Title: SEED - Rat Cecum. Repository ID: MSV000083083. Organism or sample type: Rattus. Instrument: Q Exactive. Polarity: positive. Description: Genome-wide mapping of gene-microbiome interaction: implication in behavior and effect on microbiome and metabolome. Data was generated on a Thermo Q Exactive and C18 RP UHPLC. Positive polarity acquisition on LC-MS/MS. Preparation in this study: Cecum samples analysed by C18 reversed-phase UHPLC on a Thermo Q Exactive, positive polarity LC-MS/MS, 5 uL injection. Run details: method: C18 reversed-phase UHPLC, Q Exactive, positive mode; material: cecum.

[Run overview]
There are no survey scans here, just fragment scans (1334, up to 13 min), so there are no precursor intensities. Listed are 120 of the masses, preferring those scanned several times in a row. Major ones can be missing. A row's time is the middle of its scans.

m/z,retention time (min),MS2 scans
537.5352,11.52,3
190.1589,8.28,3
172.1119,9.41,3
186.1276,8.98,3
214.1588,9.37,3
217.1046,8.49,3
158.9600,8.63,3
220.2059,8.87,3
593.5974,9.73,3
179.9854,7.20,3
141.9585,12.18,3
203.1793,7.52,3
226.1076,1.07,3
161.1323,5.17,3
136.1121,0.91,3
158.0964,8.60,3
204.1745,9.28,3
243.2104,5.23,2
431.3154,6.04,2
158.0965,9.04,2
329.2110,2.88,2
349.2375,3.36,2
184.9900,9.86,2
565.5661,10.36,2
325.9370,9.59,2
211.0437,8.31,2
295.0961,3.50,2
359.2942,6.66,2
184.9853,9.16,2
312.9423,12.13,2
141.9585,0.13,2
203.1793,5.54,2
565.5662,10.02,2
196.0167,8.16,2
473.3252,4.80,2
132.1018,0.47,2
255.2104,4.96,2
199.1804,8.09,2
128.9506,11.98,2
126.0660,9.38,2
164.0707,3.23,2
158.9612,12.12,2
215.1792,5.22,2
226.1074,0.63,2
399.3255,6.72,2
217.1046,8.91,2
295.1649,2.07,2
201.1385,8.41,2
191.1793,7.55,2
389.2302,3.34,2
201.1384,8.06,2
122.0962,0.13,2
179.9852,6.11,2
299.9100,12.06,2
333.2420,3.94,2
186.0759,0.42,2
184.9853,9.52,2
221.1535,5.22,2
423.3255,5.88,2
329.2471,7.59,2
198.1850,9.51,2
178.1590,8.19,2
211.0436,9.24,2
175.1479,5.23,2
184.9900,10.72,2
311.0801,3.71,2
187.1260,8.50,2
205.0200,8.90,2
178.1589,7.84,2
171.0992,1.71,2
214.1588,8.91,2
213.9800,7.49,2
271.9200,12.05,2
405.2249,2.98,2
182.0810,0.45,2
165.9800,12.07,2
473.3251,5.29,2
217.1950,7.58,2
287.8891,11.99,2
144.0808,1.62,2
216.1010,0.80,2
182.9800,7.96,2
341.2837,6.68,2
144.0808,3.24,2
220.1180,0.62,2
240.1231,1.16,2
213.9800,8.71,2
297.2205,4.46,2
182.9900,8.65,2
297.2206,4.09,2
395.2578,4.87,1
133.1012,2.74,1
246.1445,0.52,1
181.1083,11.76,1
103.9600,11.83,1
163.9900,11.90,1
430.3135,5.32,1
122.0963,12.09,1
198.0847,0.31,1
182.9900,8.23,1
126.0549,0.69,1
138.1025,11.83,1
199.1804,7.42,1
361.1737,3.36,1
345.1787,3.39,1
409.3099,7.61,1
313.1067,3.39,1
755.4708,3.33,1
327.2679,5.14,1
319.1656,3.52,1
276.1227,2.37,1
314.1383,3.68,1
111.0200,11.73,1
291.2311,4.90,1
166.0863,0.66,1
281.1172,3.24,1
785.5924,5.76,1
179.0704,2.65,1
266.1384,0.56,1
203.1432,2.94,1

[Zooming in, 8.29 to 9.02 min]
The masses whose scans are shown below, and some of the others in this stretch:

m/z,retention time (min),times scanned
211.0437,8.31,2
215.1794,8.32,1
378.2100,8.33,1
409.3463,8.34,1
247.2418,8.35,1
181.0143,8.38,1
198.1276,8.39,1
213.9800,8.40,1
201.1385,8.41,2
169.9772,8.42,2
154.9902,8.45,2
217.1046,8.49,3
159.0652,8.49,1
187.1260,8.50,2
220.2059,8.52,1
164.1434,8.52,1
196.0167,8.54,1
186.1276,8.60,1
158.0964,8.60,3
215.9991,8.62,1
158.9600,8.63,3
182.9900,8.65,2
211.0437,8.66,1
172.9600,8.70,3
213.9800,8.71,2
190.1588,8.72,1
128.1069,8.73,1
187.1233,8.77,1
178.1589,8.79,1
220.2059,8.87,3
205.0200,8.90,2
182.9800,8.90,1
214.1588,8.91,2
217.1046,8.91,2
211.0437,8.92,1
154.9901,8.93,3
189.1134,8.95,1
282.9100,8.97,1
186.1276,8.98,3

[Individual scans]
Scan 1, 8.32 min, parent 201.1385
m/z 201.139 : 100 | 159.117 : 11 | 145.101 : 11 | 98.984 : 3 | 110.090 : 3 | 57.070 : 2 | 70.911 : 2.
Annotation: Ion C13H17N2+, likely [M+H]+ of C13H16N2; structure open. Estimated probability 0.86.
Fragment ions:
  201.139 C13H17N2+ precursor
  159.117 C12H15+ (loss of CH2N2)
  145.101 C11H13+ (loss of C2H4N2)
  57.070 C4H9+
Ranked candidates for C13H16N2 [M+H]+:
  C=NC=NC1=C(C)C=CCC=CC=CC1 0.10
  1,3-diethyl-5-methylcyclohexa-3,5-diene-1,2-dicarbonitrile, CCC1=CC(C)=CC(C#N)(CC)C1C#N 0.04
  something else 0.86

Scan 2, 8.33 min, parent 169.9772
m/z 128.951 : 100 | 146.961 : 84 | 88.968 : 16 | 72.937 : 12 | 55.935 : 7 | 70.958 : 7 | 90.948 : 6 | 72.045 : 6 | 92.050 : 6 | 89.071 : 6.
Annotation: Likely inorganic or metal-containing ion. Estimated probability 0.80.

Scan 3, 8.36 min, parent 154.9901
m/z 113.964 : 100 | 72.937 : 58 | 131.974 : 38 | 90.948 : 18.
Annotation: Likely inorganic or metal-containing ion. Estimated probability 0.80.

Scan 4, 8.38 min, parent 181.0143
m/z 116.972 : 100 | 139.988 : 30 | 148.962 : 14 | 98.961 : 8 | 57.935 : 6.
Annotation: Likely inorganic or metal-containing ion. Estimated probability 0.80.

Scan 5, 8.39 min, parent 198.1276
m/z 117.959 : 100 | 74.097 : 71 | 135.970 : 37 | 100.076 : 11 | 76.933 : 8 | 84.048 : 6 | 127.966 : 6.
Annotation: Ion formula C14H16N+; adduct and structure open. A better scan would help confirm this. Much of the strong signal is not assigned to this ion.

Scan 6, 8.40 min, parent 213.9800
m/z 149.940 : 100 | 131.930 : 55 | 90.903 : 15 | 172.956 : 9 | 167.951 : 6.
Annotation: Likely inorganic or metal-containing ion. Estimated probability 0.80.

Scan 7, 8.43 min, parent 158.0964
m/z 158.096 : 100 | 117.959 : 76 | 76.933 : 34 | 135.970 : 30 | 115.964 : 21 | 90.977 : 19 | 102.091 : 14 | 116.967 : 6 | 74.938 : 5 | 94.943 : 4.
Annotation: Likely inorganic or metal-containing ion. Estimated probability 0.80.

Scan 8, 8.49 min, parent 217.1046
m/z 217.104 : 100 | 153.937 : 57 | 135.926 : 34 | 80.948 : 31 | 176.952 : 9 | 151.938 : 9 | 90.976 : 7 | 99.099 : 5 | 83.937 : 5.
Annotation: Likely inorganic or metal-containing ion. Estimated probability 0.80.

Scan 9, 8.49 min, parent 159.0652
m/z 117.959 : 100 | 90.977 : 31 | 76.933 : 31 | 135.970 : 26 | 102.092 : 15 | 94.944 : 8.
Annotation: Likely inorganic or metal-containing ion. Estimated probability 0.80.

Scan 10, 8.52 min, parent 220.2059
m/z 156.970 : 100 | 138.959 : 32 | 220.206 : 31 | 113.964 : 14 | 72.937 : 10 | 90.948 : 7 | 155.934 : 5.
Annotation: Likely inorganic or metal-containing ion. Estimated probability 0.80.

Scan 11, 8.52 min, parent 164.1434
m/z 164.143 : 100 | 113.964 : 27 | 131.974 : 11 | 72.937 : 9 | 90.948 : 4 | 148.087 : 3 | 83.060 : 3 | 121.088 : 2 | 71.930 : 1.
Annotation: Likely inorganic or metal-containing ion. Estimated probability 0.80.

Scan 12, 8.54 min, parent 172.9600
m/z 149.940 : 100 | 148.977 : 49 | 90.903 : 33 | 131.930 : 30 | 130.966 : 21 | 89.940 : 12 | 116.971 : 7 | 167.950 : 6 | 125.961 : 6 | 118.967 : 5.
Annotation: Likely inorganic or metal-containing ion. Estimated probability 0.80.

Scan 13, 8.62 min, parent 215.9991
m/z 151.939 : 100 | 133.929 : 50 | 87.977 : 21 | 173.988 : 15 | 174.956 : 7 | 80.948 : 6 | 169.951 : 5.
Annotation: Likely inorganic or metal-containing ion. Estimated probability 0.80.

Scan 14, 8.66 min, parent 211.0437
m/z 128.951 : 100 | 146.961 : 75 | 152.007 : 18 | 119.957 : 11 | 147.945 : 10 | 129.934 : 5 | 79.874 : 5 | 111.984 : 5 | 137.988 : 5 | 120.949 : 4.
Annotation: Likely inorganic or metal-containing ion. Estimated probability 0.80.

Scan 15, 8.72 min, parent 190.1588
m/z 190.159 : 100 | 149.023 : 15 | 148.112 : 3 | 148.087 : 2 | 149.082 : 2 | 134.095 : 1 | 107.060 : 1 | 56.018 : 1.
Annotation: Ion formula C13H20N+; adduct and structure open. A better scan would help confirm this.

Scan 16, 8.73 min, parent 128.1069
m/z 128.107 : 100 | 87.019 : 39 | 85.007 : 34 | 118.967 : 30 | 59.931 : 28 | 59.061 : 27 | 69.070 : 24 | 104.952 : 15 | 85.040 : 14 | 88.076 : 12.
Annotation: Best ion formula, uncertain: C7H14NO+.

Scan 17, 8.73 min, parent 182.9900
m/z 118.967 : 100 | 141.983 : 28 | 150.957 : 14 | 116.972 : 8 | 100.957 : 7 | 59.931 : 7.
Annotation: Likely inorganic or metal-containing ion. Estimated probability 0.80.

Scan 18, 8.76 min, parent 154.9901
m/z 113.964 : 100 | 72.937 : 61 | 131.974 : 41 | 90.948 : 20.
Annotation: Likely inorganic or metal-containing ion. Estimated probability 0.80.

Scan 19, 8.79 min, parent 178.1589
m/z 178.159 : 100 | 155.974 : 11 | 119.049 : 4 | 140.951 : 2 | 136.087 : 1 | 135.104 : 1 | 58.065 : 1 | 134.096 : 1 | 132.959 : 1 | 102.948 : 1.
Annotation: Ion formula C12H20N+; adduct and structure open. A better scan would help confirm this.

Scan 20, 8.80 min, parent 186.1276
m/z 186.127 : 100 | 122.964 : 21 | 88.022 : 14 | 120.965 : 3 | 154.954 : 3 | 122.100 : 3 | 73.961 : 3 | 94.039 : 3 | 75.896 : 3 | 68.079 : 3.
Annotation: Likely inorganic or metal-containing ion. A better scan would help confirm this. Estimated probability 0.78.

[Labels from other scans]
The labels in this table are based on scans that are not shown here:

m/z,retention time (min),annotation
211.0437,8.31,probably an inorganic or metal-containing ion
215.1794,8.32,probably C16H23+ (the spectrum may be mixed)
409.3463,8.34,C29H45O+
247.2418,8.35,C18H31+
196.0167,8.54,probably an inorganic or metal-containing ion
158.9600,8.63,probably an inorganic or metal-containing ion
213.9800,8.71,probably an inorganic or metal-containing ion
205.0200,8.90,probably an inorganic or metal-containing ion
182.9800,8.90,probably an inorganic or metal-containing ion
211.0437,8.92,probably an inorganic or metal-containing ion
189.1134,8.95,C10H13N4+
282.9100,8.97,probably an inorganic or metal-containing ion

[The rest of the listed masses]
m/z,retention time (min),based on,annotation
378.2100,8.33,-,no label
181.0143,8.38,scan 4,probably an inorganic or metal-containing ion
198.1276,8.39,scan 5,probably C14H16N+ (the spectrum may be mixed)
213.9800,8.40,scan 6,probably an inorganic or metal-containing ion
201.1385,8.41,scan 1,probably C13H16N2 [M+H]+
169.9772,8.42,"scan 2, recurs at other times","probably an inorganic or metal-containing ion (perhaps background, or a peak's tail)"
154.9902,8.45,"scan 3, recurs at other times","probably an inorganic or metal-containing ion (perhaps background, or a peak's tail)"
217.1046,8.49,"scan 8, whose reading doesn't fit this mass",no label
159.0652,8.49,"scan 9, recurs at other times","probably an inorganic or metal-containing ion (perhaps background, or a peak's tail)"
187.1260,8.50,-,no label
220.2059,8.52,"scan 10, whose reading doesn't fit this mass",no label
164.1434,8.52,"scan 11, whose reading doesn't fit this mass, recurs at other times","no label (perhaps background, or a peak's tail)"
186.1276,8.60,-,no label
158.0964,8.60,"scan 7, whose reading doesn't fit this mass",no label
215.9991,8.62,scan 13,probably an inorganic or metal-containing ion
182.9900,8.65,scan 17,probably an inorganic or metal-containing ion
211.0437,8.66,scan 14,probably an inorganic or metal-containing ion
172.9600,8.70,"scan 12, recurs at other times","probably an inorganic or metal-containing ion (perhaps background, or a peak's tail)"
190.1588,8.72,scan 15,probably C13H20N+
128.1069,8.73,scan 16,tentatively C7H14NO+
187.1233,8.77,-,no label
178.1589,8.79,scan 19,probably C12H20N+
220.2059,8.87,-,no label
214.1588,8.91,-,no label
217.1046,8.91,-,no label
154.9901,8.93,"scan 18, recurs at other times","probably an inorganic or metal-containing ion (perhaps background, or a peak's tail)"
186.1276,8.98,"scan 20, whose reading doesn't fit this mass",no label